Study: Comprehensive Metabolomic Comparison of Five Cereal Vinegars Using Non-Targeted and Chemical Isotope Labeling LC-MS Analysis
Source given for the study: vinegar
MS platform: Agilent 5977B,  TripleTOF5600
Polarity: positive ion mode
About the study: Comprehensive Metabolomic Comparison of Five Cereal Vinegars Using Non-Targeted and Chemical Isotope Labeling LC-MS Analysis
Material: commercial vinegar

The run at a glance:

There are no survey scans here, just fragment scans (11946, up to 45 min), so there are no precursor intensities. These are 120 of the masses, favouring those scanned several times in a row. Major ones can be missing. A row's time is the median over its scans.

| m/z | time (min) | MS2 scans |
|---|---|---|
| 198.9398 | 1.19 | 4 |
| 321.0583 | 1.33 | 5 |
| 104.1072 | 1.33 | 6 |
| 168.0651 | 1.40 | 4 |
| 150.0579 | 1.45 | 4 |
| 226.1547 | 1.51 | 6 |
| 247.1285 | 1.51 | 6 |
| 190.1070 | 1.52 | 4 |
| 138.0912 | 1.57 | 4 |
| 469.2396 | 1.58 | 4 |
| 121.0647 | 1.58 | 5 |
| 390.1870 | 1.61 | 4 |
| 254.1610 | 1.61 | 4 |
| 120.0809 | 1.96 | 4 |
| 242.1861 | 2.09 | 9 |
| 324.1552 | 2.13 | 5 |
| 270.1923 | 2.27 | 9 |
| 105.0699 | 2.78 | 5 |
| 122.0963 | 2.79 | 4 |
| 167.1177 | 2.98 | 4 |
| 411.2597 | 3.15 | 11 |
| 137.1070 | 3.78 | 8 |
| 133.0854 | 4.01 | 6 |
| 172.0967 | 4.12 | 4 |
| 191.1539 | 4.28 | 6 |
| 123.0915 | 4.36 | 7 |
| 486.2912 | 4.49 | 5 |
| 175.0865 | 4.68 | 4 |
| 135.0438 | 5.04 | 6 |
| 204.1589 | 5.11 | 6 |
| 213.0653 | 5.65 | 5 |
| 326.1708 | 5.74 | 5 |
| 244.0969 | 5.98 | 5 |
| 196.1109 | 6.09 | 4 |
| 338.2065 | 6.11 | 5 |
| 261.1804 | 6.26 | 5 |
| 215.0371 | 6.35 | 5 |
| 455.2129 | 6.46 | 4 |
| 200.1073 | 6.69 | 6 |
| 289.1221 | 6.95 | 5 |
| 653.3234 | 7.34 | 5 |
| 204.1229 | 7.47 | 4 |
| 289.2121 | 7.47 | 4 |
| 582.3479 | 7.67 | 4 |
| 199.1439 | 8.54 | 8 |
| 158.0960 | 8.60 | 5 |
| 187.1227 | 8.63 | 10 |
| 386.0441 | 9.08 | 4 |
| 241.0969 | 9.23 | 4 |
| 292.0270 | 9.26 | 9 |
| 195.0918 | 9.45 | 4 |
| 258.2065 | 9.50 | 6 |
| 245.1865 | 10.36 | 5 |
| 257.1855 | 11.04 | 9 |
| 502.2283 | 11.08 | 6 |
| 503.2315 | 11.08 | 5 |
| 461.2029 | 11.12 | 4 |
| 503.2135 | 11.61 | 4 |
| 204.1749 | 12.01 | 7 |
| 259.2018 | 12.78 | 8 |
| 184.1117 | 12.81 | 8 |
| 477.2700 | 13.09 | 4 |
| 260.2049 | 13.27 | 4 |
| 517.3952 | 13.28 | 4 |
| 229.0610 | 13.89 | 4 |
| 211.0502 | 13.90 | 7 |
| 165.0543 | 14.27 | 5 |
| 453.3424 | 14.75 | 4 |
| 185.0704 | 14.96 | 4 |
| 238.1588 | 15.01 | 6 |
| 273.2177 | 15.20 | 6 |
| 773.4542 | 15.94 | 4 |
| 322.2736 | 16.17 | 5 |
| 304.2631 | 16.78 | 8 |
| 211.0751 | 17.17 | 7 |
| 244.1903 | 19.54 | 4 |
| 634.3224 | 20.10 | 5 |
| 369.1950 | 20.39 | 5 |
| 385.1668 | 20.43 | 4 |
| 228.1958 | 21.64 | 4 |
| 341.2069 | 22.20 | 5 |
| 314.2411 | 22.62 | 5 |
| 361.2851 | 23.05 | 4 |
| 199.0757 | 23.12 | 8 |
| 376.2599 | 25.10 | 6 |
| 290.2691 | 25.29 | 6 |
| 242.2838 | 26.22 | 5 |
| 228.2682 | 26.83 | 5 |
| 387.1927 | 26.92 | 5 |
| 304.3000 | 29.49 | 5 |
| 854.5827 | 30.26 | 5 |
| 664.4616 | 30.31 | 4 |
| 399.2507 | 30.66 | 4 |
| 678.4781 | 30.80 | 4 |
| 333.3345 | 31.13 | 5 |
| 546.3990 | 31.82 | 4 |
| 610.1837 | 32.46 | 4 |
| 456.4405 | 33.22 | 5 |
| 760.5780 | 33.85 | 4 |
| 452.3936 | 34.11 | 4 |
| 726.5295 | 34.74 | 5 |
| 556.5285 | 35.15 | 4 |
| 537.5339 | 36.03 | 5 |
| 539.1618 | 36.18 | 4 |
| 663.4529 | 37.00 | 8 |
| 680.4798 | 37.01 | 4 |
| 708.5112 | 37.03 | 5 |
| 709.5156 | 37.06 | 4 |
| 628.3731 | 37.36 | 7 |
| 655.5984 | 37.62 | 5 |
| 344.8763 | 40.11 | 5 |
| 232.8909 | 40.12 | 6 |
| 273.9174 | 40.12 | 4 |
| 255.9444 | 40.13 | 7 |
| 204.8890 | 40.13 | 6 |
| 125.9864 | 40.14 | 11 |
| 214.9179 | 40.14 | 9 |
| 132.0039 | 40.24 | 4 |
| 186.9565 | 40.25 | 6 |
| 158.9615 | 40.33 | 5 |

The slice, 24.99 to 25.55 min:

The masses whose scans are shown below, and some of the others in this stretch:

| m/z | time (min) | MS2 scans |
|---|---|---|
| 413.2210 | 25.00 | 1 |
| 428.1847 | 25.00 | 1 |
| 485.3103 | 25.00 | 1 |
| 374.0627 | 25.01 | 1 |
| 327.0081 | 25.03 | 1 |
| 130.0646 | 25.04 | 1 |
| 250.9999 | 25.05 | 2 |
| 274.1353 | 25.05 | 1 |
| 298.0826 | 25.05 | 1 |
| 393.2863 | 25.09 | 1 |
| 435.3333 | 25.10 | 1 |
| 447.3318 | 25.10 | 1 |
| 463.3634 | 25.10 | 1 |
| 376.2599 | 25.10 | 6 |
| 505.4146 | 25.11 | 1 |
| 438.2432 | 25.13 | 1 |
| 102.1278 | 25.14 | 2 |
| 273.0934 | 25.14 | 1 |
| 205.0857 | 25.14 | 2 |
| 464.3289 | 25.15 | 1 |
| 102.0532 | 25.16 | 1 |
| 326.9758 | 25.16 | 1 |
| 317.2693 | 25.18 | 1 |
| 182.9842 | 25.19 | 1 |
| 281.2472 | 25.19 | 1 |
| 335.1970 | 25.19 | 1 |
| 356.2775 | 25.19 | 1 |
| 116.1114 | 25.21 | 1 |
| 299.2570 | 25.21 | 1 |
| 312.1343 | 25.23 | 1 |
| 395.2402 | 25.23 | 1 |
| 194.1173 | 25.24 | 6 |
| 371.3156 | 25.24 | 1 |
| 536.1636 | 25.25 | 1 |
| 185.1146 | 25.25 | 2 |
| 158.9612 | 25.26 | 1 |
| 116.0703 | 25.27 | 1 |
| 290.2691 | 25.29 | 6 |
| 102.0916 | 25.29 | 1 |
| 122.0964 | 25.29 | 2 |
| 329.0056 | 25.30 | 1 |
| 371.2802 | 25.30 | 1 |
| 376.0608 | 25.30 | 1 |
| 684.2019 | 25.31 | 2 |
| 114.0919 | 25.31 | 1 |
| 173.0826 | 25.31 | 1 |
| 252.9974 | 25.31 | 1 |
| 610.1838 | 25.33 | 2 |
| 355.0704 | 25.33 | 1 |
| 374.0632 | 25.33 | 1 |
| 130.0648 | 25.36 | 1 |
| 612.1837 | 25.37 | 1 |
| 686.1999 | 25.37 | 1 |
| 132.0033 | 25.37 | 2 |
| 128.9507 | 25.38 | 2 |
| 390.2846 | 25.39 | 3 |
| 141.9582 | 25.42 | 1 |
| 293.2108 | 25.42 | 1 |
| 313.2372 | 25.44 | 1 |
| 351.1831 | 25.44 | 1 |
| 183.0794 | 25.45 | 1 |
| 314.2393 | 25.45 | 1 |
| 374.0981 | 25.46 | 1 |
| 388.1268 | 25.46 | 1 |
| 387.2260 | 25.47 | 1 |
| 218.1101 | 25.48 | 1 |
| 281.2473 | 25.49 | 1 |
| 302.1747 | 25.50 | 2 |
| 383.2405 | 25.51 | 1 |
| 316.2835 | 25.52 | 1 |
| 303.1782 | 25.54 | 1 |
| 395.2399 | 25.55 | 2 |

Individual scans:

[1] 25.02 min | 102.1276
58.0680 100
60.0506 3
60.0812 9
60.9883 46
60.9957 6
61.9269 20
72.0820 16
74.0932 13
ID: Likely formula C6H15N ([M+H]+, ion C6H16N+). Much of the strong signal is not assigned to this ion.

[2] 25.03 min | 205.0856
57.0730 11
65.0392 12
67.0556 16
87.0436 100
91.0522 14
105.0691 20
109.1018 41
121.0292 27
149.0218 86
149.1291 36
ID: Best ion formula, uncertain: C12H13O3+. The call may need more than this one scan.

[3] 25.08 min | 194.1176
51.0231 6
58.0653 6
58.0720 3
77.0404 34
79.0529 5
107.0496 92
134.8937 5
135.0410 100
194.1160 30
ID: Composition C11H16NO2+; not identified further. A better scan would help confirm this.

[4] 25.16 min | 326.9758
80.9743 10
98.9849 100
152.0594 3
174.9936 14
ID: Reads as inorganic or metal-containing ion.

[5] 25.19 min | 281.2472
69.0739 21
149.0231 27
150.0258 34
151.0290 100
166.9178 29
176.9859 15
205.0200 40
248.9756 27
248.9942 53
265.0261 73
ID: Best ion formula, uncertain: C18H33O2+. A better scan would help confirm this. Much of the strong signal is not assigned to this ion.

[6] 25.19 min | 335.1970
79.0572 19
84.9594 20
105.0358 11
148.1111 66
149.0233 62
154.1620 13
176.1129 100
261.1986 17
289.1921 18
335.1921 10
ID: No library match. No confident formula. Mass differences fit CH2O2 to 289.1921, C2H2O3 to 261.1986.

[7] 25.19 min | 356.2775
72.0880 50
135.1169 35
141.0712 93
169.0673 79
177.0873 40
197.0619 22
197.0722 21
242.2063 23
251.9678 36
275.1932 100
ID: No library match. No confident formula. By mass alone: 141.0712 C11H9+, 135.1169 C10H15+.

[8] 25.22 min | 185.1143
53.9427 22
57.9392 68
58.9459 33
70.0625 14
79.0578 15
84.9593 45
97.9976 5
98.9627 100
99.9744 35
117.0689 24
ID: Reads as inorganic or metal-containing ion.

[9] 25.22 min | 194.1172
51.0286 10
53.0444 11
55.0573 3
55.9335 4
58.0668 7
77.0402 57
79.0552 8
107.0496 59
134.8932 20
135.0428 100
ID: Composition C11H16NO2+; not identified further. A better scan would help confirm this.

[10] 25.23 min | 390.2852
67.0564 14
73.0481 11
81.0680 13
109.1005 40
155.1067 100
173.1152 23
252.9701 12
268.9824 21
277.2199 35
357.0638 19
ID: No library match. No confident formula.

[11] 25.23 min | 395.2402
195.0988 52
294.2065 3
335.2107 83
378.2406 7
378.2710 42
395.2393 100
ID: Best ion formula, uncertain: C20H36NaO6+. This ion alone may not settle the call.

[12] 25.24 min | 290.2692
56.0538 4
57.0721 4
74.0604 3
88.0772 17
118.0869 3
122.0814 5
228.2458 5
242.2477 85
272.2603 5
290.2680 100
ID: Likely formula C16H35NO3 ([M+H]+, ion C16H36NO3+). Likely class: Organonitrogen compounds.
Structure candidates for C16H35NO3 [M+H]+, most likely first: N,N-bis(2-hydroxyethyl)dodecan-1-amine oxide, CCCCCCCCCCCC[N+]([O-])(CCO)CCO, p=0.49; something else, p=0.51

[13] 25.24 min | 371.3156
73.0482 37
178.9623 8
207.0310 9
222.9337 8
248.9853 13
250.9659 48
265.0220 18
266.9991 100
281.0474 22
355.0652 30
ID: Reads as siloxane background ion.

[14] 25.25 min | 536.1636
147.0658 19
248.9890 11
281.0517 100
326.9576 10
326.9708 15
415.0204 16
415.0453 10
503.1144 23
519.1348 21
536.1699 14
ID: Reads as siloxane background ion.

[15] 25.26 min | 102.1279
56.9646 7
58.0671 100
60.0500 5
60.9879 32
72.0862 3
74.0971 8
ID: Composition C6H16N+; not identified further. Much of the strong signal is not assigned to this ion.

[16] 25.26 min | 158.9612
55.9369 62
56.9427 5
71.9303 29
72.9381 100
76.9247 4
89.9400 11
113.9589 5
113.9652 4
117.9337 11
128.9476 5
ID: Reads as inorganic or metal-containing ion.

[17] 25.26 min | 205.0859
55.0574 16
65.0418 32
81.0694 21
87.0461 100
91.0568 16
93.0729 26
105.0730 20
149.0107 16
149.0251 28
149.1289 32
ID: Composition C12H13O3+; not identified further. A better scan would help confirm this. Much of the strong signal is not assigned to this ion.

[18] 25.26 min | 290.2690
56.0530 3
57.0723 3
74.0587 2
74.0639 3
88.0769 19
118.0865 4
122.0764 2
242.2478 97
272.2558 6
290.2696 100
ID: Likely formula C16H35NO3 ([M+H]+, ion C16H36NO3+). Likely class: Organonitrogen compounds.
Structure candidates for C16H35NO3 [M+H]+, most likely first: N,N-bis(2-hydroxyethyl)dodecan-1-amine oxide, CCCCCCCCCCCC[N+]([O-])(CCO)CCO, p=0.46; something else, p=0.54

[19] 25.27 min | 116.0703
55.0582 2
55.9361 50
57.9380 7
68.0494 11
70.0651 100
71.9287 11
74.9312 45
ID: Tentatively Proline, O=C(O)C1CCCN1 or a related isomer (C5H9NO2, [M+H]+). Likely class: Carboxylic acids and derivatives.
Structure candidates for C5H9NO2 [M+H]+, most likely first: Proline, O=C(O)C1CCCN1, p=0.45; something else, p=0.55

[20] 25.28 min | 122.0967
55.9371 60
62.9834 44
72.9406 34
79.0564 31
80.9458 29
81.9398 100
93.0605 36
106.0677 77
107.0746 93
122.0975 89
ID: Composition C8H12N+; not identified further. A better scan would help confirm this. Much of the strong signal is not assigned to this ion.

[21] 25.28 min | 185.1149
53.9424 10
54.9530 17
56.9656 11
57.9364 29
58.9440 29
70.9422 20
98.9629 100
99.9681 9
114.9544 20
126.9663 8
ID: Reads as inorganic or metal-containing ion.

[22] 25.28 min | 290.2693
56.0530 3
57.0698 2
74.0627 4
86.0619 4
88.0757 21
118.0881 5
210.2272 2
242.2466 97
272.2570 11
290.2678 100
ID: Composition C16H36NO3+; not identified further. A better scan would help confirm this.

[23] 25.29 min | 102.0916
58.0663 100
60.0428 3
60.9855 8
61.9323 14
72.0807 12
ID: Assigned product ions: 72.0807 C4H10N+, 58.0663 C3H8N+. Composition C5H12NO+; not identified further.

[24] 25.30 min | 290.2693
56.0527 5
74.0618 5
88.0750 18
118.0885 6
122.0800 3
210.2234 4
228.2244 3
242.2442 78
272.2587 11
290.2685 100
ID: Composition C16H36NO3+; not identified further. A better scan would help confirm this.

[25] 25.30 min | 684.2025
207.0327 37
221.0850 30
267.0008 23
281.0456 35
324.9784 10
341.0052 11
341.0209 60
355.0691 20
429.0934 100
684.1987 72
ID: Reads as siloxane background ion.

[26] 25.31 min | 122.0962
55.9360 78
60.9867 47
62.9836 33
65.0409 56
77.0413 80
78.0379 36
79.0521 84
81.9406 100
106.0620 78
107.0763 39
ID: Composition C8H12N+; not identified further. Much of the strong signal is not assigned to this ion.

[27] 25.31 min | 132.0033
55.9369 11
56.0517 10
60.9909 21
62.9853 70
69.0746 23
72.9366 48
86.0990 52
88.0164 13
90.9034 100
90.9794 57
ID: Reads as inorganic or metal-containing ion.

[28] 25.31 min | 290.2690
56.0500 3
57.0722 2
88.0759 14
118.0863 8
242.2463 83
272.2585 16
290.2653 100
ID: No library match. No confident formula. Mass differences fit H2O to 272.2585. By mass alone: 118.0863 C5H12NO2+, 88.0759 C4H10NO+.

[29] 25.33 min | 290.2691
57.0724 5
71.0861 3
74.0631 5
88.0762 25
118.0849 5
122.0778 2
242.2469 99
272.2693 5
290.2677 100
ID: Best ion formula, uncertain: C16H36NO3+.
Structure candidates for C16H36NO3 [M]+, most likely first: dodecyl-hydroxy-bis(2-hydroxyethyl)azanium, CCCCCCCCCCCC[N+](O)(CCO)CCO, p=0.43; something else, p=0.57

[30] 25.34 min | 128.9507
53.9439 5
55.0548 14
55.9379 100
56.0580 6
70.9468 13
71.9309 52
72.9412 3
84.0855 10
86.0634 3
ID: Reads as inorganic or metal-containing ion.

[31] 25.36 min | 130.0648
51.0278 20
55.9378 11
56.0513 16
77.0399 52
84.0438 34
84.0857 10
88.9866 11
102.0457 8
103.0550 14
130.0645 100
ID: Composition C9H8N+; not identified further.

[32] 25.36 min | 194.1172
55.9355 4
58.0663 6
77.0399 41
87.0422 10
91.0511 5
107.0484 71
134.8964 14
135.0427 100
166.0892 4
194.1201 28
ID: Composition C11H16NO2+; not identified further. A better scan would help confirm this.

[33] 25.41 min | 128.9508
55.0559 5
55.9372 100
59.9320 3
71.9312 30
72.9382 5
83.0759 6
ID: Reads as inorganic or metal-containing ion.

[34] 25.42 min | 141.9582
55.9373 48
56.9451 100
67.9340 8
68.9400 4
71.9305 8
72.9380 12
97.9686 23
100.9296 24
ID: Reads as inorganic or metal-containing ion.

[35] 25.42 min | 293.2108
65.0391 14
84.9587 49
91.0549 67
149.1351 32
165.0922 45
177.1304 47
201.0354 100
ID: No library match. No confident formula. By mass alone: 91.0549 C7H7+, 65.0391 C5H5+. Possible markers: 91.0549 (benzyl or tropylium).

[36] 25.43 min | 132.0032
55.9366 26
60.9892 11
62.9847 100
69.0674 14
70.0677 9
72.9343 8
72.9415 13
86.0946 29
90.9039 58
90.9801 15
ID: Reads as inorganic or metal-containing ion.

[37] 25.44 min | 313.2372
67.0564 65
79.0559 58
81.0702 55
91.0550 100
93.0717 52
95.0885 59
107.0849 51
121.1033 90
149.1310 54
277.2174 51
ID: Assigned ions: 91.0550 C7H7+, 81.0702 C6H9+. Composition C18H33O4+; not identified further. Much of the strong signal is not assigned to this ion.

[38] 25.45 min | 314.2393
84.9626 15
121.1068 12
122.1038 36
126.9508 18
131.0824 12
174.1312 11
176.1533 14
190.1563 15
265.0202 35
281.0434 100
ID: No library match. No confident formula.

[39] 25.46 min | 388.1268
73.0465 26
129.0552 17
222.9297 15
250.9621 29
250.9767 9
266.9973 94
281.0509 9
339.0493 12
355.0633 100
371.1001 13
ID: Reads as siloxane background ion.

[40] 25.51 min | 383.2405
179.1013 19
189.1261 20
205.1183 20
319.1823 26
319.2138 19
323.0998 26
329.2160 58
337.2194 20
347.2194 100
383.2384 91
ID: Best ion formula, uncertain: C19H36NaO6+. This ion alone may not settle the call.

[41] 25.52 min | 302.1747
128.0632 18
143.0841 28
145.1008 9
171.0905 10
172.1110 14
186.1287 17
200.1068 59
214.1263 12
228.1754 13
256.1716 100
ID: Likely formula C18H23NO3 ([M+H]+, ion C18H24NO3+). Likely class: Carboxylic acids and derivatives.

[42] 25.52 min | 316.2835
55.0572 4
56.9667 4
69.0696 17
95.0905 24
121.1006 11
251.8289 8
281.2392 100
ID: Fragments: 121.1006 C9H13+, 69.0696 C5H9+. Best ion formula, uncertain: C18H38NO3+. Much of the strong signal is not assigned to this ion.

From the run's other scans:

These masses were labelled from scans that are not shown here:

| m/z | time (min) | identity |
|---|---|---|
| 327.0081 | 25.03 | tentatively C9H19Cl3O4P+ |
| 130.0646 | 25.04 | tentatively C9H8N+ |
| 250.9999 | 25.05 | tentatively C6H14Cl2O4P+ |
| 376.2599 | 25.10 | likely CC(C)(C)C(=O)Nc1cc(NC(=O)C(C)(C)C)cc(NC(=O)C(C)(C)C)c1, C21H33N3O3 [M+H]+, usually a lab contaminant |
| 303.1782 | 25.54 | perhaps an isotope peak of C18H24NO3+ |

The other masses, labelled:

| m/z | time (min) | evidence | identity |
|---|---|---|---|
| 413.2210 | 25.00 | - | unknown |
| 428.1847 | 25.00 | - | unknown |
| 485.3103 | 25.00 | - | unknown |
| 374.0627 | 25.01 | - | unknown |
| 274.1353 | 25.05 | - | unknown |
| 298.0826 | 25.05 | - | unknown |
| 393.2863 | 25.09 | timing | probably [M+NH4]+ of the molecule that gives 376.2599 (C21H33N3O3), usually a lab contaminant |
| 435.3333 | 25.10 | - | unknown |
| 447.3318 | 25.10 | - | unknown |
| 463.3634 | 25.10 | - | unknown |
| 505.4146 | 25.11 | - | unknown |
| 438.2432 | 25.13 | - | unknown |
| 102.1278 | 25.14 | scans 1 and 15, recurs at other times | probably C6H15N [M+H]+ (the spectrum may be mixed) (perhaps background, or a peak's tail) |
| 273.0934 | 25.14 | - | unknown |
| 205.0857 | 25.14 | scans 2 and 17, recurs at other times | tentatively C12H13O3+ (perhaps background, or a peak's tail) |
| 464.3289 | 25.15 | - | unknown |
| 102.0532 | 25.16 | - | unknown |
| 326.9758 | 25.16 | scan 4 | probably an inorganic or metal-containing ion |
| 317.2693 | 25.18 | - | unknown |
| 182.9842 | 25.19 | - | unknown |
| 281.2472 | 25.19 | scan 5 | tentatively C18H33O2+ (the spectrum may be mixed) |
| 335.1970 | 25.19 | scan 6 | unknown |
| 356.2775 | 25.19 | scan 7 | unknown |
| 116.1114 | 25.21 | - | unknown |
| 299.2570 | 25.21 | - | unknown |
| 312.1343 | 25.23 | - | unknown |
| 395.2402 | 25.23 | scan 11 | tentatively C20H36NaO6+ |
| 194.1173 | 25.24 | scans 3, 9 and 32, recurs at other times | probably C11H16NO2+ (perhaps background, or a peak's tail) |
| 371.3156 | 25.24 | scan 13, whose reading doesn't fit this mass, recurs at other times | unknown (perhaps background, or a peak's tail) |
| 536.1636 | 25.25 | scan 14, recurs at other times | probably a siloxane background ion (perhaps background, or a peak's tail) |
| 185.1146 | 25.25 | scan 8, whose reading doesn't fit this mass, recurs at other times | unknown (perhaps background, or a peak's tail) |
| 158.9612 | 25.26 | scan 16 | probably an inorganic or metal-containing ion |
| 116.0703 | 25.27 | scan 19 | tentatively Proline or an isomer, C5H9NO2 [M+H]+ |
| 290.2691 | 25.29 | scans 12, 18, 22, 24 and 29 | probably C16H35NO3 [M+H]+ |
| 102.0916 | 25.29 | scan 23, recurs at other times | C5H12NO+ (perhaps background, or a peak's tail) |
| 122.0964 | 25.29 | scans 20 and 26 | probably C8H12N+ (the spectrum may be mixed) |
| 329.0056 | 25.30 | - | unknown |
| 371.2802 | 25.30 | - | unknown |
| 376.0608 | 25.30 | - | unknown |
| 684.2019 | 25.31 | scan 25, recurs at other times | probably a siloxane background ion (perhaps background, or a peak's tail) |
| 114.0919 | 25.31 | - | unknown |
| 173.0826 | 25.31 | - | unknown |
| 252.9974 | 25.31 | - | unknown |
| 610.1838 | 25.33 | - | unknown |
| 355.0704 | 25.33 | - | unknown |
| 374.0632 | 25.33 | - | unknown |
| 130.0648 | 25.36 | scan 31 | probably C9H8N+ |
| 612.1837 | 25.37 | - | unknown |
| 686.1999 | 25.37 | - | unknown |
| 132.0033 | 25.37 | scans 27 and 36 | probably an inorganic or metal-containing ion |
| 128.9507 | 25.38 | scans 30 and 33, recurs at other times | probably an inorganic or metal-containing ion (perhaps background, or a peak's tail) |
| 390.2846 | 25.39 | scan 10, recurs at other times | unknown (perhaps background, or a peak's tail) |
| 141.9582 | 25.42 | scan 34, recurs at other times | probably an inorganic or metal-containing ion (perhaps background, or a peak's tail) |
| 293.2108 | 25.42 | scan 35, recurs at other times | unknown (perhaps background, or a peak's tail) |
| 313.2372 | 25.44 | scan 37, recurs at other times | probably C18H33O4+ (the spectrum may be mixed) (perhaps background, or a peak's tail) |
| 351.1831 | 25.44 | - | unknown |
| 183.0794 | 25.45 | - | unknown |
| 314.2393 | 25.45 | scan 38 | unknown |
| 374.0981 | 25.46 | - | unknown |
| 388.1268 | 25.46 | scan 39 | probably a siloxane background ion |
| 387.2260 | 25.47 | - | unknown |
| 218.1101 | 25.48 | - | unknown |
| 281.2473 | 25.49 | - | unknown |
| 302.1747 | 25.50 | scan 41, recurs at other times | probably C18H23NO3 [M+H]+ (perhaps background, or a peak's tail) |
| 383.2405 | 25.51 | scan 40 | tentatively C19H36NaO6+ |
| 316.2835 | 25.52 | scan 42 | tentatively C18H38NO3+ (the spectrum may be mixed) |
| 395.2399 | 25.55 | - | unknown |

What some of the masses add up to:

- At 25.10 min, 2 masses probably come from one molecule, likely CC(C)(C)C(=O)Nc1cc(NC(=O)C(C)(C)C)cc(NC(=O)C(C)(C)C)c1 (C21H33N3O3), usually a lab contaminant: 376.2599 [M+H]+ and 393.2863 [M+NH4]+.